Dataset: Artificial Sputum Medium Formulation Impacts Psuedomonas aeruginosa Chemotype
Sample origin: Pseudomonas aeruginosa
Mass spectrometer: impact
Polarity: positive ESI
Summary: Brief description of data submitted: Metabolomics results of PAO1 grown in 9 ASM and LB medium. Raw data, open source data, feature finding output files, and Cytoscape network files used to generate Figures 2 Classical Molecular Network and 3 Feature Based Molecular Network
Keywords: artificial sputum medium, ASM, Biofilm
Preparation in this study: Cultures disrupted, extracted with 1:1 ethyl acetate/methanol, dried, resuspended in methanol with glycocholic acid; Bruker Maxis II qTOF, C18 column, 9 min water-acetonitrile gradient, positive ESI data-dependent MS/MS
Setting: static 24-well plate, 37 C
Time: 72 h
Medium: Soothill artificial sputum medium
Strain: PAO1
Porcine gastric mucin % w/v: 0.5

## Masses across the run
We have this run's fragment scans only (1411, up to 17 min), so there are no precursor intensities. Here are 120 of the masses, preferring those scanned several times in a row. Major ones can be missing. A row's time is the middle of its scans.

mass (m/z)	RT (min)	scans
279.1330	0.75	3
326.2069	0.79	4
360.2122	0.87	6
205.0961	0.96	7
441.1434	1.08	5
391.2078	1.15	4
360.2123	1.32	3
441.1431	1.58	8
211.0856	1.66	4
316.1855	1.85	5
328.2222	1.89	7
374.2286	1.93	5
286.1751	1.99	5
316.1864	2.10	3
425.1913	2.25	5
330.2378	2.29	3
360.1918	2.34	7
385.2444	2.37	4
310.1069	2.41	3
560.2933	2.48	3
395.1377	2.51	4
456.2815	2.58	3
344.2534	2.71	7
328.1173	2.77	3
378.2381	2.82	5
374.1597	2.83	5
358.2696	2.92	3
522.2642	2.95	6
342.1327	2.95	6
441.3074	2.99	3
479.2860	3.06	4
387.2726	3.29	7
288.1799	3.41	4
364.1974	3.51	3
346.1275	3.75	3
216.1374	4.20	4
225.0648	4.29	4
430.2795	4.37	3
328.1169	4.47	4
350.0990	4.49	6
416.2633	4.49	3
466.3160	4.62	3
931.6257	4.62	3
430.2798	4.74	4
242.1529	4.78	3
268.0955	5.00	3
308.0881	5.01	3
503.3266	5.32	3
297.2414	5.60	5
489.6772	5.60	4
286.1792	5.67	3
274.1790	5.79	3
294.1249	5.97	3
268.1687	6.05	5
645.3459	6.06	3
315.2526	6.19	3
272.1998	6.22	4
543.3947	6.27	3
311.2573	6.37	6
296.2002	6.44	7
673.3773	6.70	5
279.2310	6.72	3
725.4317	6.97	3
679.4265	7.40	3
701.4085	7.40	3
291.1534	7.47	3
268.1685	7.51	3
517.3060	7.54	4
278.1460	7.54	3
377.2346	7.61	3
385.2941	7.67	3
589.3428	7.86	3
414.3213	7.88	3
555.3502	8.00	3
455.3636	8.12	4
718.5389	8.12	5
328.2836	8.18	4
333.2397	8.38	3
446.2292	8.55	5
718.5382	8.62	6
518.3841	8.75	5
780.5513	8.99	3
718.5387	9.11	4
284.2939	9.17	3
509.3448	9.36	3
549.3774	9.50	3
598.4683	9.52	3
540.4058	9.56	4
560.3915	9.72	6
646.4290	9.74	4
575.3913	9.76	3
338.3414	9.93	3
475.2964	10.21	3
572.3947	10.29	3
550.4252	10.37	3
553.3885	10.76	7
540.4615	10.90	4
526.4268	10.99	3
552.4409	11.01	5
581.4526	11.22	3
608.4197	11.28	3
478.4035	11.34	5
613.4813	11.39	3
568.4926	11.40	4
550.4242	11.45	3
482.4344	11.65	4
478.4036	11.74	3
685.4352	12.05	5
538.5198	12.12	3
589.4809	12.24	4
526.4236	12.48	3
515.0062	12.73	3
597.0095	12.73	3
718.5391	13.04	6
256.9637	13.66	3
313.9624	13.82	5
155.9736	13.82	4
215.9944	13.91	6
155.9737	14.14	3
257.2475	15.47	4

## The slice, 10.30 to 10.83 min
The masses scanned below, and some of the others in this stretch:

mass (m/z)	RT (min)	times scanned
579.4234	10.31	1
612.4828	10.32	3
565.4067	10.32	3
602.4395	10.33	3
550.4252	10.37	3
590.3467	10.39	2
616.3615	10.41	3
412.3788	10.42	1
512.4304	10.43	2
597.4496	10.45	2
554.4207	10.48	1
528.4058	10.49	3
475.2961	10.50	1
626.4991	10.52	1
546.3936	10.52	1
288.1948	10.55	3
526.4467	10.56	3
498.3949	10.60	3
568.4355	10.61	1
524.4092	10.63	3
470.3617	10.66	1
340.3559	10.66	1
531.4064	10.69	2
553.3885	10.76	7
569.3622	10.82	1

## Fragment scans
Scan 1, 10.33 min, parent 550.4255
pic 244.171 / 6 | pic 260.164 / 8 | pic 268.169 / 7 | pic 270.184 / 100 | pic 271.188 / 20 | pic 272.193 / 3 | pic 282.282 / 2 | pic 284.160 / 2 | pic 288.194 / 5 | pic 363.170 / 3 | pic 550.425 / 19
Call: Ion formula probably C36H56NO3+.
Ranked candidates for C36H55NO3 [M+H]+:
  CCCCCC=CCC=CCCCCCCCC(=O)OCCCCCCCCCc1cc(=O)c2ccccc2[nH]1 (in silico) (0.11)
  something else (0.89)
Peak formulas, by exact mass:
  m/z 260.164 C16H22NO2+
  m/z 268.169 C18H22NO+
  m/z 270.184 C18H24NO+
  m/z 288.194 C18H26NO2+
  m/z 550.425 C36H56NO3+ precursor

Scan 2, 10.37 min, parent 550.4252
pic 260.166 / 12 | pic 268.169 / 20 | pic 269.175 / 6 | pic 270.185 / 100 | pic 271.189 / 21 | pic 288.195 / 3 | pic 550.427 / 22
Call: Ion formula probably C36H56NO3+.
Ranked candidates for C36H55NO3 [M+H]+:
  CCCCCC=CCC=CCCCCCCCC(=O)OCCCCCCCCCc1cc(=O)c2ccccc2[nH]1 (in silico) (0.11)
  something else (0.89)
Peak formulas, by exact mass:
  m/z 268.169 C18H22NO+
  m/z 270.185 C18H24NO+
  m/z 550.427 C36H56NO3+ precursor

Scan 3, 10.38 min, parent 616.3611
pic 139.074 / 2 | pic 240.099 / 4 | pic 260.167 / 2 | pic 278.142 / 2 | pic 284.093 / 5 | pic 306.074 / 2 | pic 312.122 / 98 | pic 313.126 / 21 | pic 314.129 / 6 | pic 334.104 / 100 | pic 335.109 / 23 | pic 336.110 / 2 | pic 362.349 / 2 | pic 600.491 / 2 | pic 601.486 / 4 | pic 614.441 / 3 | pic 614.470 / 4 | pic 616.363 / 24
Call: Ranked ion formulas (unconfirmed): C31H55NO9P+ 0.12. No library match.

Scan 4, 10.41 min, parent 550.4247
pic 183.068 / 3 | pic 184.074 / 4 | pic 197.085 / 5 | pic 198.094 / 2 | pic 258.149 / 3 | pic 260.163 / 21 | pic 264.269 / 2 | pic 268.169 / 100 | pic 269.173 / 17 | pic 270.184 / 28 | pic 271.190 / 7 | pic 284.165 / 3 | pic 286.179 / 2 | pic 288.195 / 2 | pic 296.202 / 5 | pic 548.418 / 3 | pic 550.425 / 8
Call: Ion formula probably C36H56NO3+.
Peak formulas, by exact mass:
  m/z 260.163 C16H22NO2+
  m/z 268.169 C18H22NO+
  m/z 270.184 C18H24NO+
  m/z 296.202 C20H26NO+

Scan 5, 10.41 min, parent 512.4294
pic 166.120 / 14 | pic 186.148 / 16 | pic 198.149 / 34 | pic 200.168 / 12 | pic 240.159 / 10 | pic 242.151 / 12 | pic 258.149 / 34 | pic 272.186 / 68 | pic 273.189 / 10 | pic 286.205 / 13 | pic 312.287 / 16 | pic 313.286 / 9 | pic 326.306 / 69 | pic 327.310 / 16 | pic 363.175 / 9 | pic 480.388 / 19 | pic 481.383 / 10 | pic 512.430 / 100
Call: Ranked ion formulas (unconfirmed): C30H58NO5+ 0.60. Assuming C30H58NO5+: assigned ions: 481.383 C29H53O5+, 326.306 C20H40NO2+, 312.287 C19H38NO2+, 272.186 C14H26NO4+, 240.159 C13H22NO3+, 198.149 C11H20NO2+, 186.148 C10H20NO2+. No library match.

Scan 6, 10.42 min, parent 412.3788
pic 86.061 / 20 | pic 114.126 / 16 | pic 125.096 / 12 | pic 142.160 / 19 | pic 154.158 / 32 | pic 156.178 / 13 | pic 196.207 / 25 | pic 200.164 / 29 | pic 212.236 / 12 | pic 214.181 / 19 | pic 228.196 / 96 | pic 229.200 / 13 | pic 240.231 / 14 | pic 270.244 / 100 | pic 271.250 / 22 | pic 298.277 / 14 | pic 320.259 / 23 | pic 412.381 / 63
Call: Ranked ion formulas (unconfirmed): C25H50NO3+ 0.74. The first would be C25H49NO3 as [M+H]+. Assuming C25H50NO3+: fragment formulas: 270.244 C16H32NO2+, 240.231 C15H30NO+, 228.196 C13H26NO2+, 212.236 C14H30N+, 200.164 C11H22NO2+, 196.207 C13H26N+, 154.158 C10H20N+, 142.160 C9H20N+, 125.096 C8H13O+, 114.126 C7H16N+. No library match.

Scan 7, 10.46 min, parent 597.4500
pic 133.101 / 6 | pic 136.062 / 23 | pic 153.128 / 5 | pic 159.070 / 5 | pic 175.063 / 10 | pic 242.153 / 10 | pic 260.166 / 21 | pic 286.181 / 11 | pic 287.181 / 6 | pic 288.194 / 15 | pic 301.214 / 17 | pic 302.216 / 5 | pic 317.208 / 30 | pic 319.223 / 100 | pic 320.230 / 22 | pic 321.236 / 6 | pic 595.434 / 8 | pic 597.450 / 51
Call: Low-mass fragments fit 153.128 C10H17O+, 133.101 C10H13+. Formula: undetermined. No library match.

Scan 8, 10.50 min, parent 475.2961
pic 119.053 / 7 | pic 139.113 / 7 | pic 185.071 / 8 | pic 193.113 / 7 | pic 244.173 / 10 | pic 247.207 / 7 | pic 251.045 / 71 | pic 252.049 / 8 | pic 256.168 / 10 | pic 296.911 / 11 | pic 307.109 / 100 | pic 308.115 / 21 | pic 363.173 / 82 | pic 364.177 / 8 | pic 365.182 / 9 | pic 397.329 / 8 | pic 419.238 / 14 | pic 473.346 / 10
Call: Ion formula probably C28H44O4P+. This scan alone may not settle the call.
Ranked candidates for C28H43O4P [M+H]+:
  CC(C)(C)CC(C)(C)c1ccc(OP(=O)(O)Oc2ccc(C(C)(C)CC(C)(C)C)cc2)cc1 (0.28)
  bis(4-tert-butylphenyl) 2-ethylhexyl phosphate, CCCCC(CC)COP(=O)(Oc1ccc(C(C)(C)C)cc1)Oc1ccc(C(C)(C)C)cc1 (0.05)
  2-hexyldecyl diphenyl phosphate, CCCCCCCCC(CCCCCC)COP(=O)(Oc1ccccc1)Oc1ccccc1 (0.03)
  bis(2,4-ditert-butylphenyl) hydrogen phosphate, CC(C)(C)c1ccc(OP(=O)(O)Oc2ccc(C(C)(C)C)cc2C(C)(C)C)c(C(C)(C)C)c1 (0.03)
  something else (0.61)
Peak formulas, by exact mass:
  m/z 251.045 C12H12O4P+
  m/z 307.109 C16H20O4P+

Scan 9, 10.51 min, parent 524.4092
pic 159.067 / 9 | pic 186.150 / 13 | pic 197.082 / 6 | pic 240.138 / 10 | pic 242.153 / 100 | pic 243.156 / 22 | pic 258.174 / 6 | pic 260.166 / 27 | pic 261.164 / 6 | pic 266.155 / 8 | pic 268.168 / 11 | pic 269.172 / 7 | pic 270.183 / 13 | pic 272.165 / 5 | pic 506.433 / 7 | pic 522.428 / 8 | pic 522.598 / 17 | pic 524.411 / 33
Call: Ion formula probably C34H54NO3+. This scan alone may not settle the call.
Ranked candidates for C34H53NO3 [M+H]+:
  CCCCCCCCC=CCCCCCCCC(=O)OCCCCCCCc1cc(=O)c2ccccc2[nH]1 (in silico) (0.13)
  something else (0.87)
Peak formulas, by exact mass:
  m/z 186.150 C10H20NO2+
  m/z 240.138 C16H18NO+
  m/z 242.153 C16H20NO+
  m/z 261.164 C20H21+
  m/z 266.155 C18H20NO+
  m/z 268.168 C18H22NO+
  m/z 270.183 C18H24NO+
  m/z 272.165 C17H22NO2+
  m/z 524.411 C34H54NO3+ precursor

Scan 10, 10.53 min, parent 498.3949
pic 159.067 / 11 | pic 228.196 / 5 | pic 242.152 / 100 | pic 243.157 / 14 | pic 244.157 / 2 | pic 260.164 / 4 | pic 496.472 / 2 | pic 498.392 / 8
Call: Ion formula probably C32H52NO3+.
Peak formulas, by exact mass:
  m/z 159.067 C10H9NO+•
  m/z 228.196 C13H26NO2+
  m/z 242.152 C16H20NO+
  m/z 260.164 C16H22NO2+
  m/z 498.392 C32H52NO3+ precursor

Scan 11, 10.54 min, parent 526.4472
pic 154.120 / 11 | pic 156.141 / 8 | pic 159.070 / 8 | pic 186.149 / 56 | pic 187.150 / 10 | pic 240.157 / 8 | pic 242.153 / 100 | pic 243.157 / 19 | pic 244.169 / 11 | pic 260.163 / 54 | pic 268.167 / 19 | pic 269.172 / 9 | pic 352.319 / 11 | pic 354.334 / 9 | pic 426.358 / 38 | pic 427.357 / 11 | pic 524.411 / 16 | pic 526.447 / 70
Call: Ranked ion formulas (unconfirmed): C31H60NO5+ 0.50. Assuming C31H60NO5+: peaks explained: 427.357 C29H47O2+, 426.358 C25H48NO4+, 354.334 C22H44NO2+, 352.319 C22H42NO2+, 260.163 C16H22NO2+, 244.169 C16H22NO+, 242.153 C16H20NO+, 186.149 C10H20NO2+. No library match.

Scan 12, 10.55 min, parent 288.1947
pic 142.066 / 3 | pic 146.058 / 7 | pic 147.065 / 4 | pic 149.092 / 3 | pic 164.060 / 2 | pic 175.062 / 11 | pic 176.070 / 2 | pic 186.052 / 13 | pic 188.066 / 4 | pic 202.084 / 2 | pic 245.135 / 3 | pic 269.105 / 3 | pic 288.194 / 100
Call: The ion is C18H26NO2+.

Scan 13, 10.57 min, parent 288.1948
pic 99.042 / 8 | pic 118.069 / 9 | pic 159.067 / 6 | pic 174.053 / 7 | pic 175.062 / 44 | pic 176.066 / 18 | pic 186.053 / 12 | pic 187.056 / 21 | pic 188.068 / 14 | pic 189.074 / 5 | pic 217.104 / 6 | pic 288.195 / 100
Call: The ion is C18H26NO2+. This scan alone may not settle the call.

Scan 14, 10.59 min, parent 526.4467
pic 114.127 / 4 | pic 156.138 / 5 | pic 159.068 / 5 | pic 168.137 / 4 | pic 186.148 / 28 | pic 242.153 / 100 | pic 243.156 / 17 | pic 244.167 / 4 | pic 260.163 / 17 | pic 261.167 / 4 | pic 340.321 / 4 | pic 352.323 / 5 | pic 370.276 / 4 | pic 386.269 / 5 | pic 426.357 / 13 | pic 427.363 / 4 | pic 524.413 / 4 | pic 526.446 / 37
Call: Ranked ion formulas (unconfirmed): C31H60NO5+ 0.46. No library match.

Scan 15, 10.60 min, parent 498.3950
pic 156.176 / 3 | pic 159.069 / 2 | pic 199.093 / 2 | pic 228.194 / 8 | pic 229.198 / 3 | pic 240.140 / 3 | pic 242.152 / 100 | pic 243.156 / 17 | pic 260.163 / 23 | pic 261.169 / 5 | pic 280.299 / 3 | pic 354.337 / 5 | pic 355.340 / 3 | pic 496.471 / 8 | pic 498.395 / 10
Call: Ion formula probably C32H52NO3+.
Ranked candidates for C32H51NO3 [M+H]+:
  CCCCCCCCCCCCCCCC(=O)OCCCCCCCc1cc(=O)c2ccccc2[nH]1 (in silico) (0.13)
  something else (0.87)
Peak formulas, by exact mass:
  m/z 228.194 C13H26NO2+
  m/z 242.152 C16H20NO+
  m/z 260.163 C16H22NO2+
  m/z 354.337 C22H44NO2+
  m/z 498.395 C32H52NO3+ precursor

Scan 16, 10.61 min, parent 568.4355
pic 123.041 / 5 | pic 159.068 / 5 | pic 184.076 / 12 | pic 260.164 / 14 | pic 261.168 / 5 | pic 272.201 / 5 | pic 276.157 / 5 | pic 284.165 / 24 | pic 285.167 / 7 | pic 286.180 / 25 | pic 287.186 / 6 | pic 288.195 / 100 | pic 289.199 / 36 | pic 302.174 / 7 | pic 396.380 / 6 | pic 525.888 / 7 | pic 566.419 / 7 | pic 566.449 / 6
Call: Ion formula probably C36H58NO4+.
Peak formulas, by exact mass:
  m/z 184.076 C12H10NO+
  m/z 260.164 C16H22NO2+
  m/z 272.201 C18H26NO+
  m/z 276.157 C16H22NO3+
  m/z 284.165 C18H22NO2+
  m/z 286.180 C18H24NO2+
  m/z 288.195 C18H26NO2+
  m/z 302.174 C18H24NO3+
  m/z 396.380 C25H50NO2+

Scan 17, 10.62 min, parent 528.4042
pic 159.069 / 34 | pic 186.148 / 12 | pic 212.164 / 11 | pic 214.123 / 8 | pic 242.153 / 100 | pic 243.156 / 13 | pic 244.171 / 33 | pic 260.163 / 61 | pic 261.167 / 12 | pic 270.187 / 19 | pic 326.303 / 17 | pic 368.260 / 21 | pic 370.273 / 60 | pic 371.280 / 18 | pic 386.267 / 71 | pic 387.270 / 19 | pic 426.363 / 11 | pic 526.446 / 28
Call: Formula: undetermined. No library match.

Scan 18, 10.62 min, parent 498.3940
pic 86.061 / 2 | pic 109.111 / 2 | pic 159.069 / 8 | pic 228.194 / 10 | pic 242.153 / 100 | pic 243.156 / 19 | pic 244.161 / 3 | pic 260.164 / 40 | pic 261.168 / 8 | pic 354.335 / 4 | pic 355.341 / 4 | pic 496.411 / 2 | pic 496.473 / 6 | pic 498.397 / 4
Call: Likely formula C32H51NO3 ([M+H]+, ion C32H52NO3+).
Ranked candidates for C32H51NO3 [M+H]+:
  CCCCCCCCCCCCCCCC(=O)OCCCCCCCc1cc(=O)c2ccccc2[nH]1 (in silico) (0.13)
  something else (0.87)
Peak formulas, by exact mass:
  m/z 228.194 C13H26NO2+
  m/z 242.153 C16H20NO+
  m/z 260.164 C16H22NO2+
  m/z 354.335 C22H44NO2+
  m/z 498.397 C32H52NO3+ precursor

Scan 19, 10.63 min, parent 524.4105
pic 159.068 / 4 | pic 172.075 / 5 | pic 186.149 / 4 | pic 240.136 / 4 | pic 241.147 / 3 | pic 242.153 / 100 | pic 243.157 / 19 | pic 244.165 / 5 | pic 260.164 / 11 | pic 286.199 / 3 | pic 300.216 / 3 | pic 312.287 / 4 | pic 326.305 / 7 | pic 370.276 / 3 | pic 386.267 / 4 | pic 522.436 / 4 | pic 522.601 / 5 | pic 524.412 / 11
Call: Likely formula C34H53NO3 ([M+H]+, ion C34H54NO3+). This scan alone may not settle the call.
Ranked candidates for C34H53NO3 [M+H]+:
  CCCCCCCCC=CCCCCCCCC(=O)OCCCCCCCc1cc(=O)c2ccccc2[nH]1 (in silico) (0.15)
  something else (0.85)
Peak formulas, by exact mass:
  m/z 172.075 C11H10NO+
  m/z 186.149 C10H20NO2+
  m/z 242.153 C16H20NO+
  m/z 260.164 C16H22NO2+
  m/z 326.305 C20H40NO2+
  m/z 524.412 C34H54NO3+ precursor

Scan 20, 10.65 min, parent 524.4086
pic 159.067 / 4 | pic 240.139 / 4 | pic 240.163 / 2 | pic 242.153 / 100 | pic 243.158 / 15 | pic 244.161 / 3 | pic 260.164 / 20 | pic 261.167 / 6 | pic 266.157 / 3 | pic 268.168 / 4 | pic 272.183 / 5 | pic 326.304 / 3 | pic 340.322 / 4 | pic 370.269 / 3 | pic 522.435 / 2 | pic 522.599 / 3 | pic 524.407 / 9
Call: Likely formula C34H53NO3 ([M+H]+, ion C34H54NO3+). This scan alone may not settle the call.
Ranked candidates for C34H53NO3 [M+H]+:
  CCCCCCCCC=CCCCCCCCC(=O)OCCCCCCCc1cc(=O)c2ccccc2[nH]1 (in silico) (0.15)
  something else (0.85)
Peak formulas, by exact mass:
  m/z 242.153 C16H20NO+
  m/z 260.164 C16H22NO2+
  m/z 268.168 C18H22NO+
  m/z 340.322 C21H42NO2+
  m/z 524.407 C34H54NO3+ precursor

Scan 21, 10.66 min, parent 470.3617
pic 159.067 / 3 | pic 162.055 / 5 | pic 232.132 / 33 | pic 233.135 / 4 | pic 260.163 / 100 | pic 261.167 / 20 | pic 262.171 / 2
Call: Ranked ion formulas (unconfirmed): C30H48NO3+ 0.64. The first would be C30H47NO3 as [M+H]+. Assuming C30H48NO3+: assigned product ions: 260.163 C16H22NO2+, 232.132 C14H18NO2+, 162.055 C9H8NO2+. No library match.

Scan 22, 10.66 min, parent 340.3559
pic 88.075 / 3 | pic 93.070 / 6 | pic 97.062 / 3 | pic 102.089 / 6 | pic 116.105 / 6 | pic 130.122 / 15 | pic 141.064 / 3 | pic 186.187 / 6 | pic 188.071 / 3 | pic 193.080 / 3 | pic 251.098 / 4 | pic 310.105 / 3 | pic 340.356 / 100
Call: Likely formula C22H45NO ([M+H]+, ion C22H46NO+).

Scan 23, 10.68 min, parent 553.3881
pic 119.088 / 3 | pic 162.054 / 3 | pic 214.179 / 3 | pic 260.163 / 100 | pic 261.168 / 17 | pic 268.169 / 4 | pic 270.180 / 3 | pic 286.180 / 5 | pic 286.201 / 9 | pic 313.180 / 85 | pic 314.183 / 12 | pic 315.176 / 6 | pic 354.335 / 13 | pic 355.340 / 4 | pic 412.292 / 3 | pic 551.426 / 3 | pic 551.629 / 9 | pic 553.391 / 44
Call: Ion formula probably C30H58NaO5S+. This scan alone may not settle the call.
Ranked candidates for C30H58O5S [M+Na]+:
  Didodecyl 3,3'-sulphinylbispropionate, CCCCCCCCCCCCOC(=O)CC[S+]([O-])CCC(=O)OCCCCCCCCCCCC (0.24)
  something else (0.76)

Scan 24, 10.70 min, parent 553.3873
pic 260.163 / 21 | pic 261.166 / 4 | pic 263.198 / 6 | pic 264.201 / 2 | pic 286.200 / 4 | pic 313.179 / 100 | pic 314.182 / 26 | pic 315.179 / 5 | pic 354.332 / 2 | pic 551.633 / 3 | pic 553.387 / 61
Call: Ion formula probably C30H58NaO5S+.
Ranked candidates for C30H58O5S [M+Na]+:
  Didodecyl 3,3'-sulphinylbispropionate, CCCCCCCCCCCCOC(=O)CC[S+]([O-])CCC(=O)OCCCCCCCCCCCC (0.37)
  something else (0.63)
Peak formulas, by exact mass:
  m/z 313.179 C15H30NaO3S+
  m/z 553.387 C30H58NaO5S+ precursor

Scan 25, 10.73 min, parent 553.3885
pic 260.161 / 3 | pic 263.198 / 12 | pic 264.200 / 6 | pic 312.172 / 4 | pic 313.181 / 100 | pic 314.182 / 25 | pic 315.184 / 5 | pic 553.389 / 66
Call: Ion formula probably C30H58NaO5S+.
Ranked candidates for C30H58O5S [M+Na]+:
  Didodecyl 3,3'-sulphinylbispropionate, CCCCCCCCCCCCOC(=O)CC[S+]([O-])CCC(=O)OCCCCCCCCCCCC (0.37)
  something else (0.63)

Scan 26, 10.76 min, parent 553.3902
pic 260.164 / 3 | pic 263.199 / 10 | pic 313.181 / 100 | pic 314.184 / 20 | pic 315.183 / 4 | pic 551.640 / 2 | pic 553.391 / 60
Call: Likely formula C30H58O5S ([M+Na]+, ion C30H58NaO5S+).
Ranked candidates for C30H58O5S [M+Na]+:
  Didodecyl 3,3'-sulphinylbispropionate, CCCCCCCCCCCCOC(=O)CC[S+]([O-])CCC(=O)OCCCCCCCCCCCC (0.37)
  something else (0.63)
Peak formulas, by exact mass:
  m/z 263.199 C17H27O2+
  m/z 553.391 C30H58NaO5S+ precursor

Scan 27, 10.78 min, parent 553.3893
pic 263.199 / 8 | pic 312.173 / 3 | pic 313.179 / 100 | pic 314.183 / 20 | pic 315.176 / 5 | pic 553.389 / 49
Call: Likely formula C30H58O5S ([M+Na]+, ion C30H58NaO5S+).
Ranked candidates for C30H58O5S [M+Na]+:
  Didodecyl 3,3'-sulphinylbispropionate, CCCCCCCCCCCCOC(=O)CC[S+]([O-])CCC(=O)OCCCCCCCCCCCC (0.37)
  something else (0.63)
Peak formulas, by exact mass:
  m/z 313.179 C15H30NaO3S+
  m/z 553.389 C30H58NaO5S+ precursor

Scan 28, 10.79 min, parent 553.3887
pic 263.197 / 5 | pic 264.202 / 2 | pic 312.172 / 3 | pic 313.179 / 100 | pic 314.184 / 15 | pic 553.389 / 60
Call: Likely formula C30H58O5S ([M+Na]+, ion C30H58NaO5S+).
Ranked candidates for C30H58O5S [M+Na]+:
  Didodecyl 3,3'-sulphinylbispropionate, CCCCCCCCCCCCOC(=O)CC[S+]([O-])CCC(=O)OCCCCCCCCCCCC (0.37)
  something else (0.63)
Peak formulas, by exact mass:
  m/z 263.197 C15H28NaO2+
  m/z 313.179 C15H30NaO3S+
  m/z 553.389 C30H58NaO5S+ precursor

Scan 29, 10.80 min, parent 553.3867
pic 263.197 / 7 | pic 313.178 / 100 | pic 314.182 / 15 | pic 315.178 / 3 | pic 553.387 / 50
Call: Likely formula C30H58O5S ([M+Na]+, ion C30H58NaO5S+).
Ranked candidates for C30H58O5S [M+Na]+:
  Didodecyl 3,3'-sulphinylbispropionate, CCCCCCCCCCCCOC(=O)CC[S+]([O-])CCC(=O)OCCCCCCCCCCCC (0.37)
  something else (0.63)
Peak formulas, by exact mass:
  m/z 263.197 C15H28NaO2+
  m/z 313.178 C15H30NaO3S+
  m/z 553.387 C30H58NaO5S+ precursor

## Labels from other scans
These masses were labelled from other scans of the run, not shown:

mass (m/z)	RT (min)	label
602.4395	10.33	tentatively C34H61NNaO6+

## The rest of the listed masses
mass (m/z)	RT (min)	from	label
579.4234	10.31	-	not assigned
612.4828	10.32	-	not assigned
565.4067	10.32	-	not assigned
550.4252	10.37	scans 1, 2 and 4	tentatively C36H56NO3+
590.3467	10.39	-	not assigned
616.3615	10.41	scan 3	not assigned
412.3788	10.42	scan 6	not assigned
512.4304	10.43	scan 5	not assigned
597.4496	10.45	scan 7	not assigned
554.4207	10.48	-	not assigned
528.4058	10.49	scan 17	not assigned
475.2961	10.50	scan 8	tentatively C28H44O4P+
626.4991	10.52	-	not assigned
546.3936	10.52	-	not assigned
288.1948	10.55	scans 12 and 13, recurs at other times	probably C18H26NO2+ (perhaps background, or a peak's tail)
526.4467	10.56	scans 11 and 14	not assigned
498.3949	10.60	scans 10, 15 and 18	probably C32H51NO3 [M+H]+
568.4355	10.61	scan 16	tentatively C36H58NO4+
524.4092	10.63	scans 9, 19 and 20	probably C34H53NO3 [M+H]+
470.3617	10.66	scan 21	not assigned
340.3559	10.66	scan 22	probably C22H45NO [M+H]+
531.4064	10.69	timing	probably [M+H]+ of the molecule that gives 553.3885 (C30H58O5S)
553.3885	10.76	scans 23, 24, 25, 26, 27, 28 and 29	probably C30H58O5S [M+Na]+
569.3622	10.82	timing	probably [M+K]+ of the molecule that gives 553.3885 (C30H58O5S)

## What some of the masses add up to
- At 10.76 min, 3 masses probably come from one molecule, C30H58O5S: 553.3885 [M+Na]+, 531.4064 [M+H]+ and 569.3622 [M+K]+.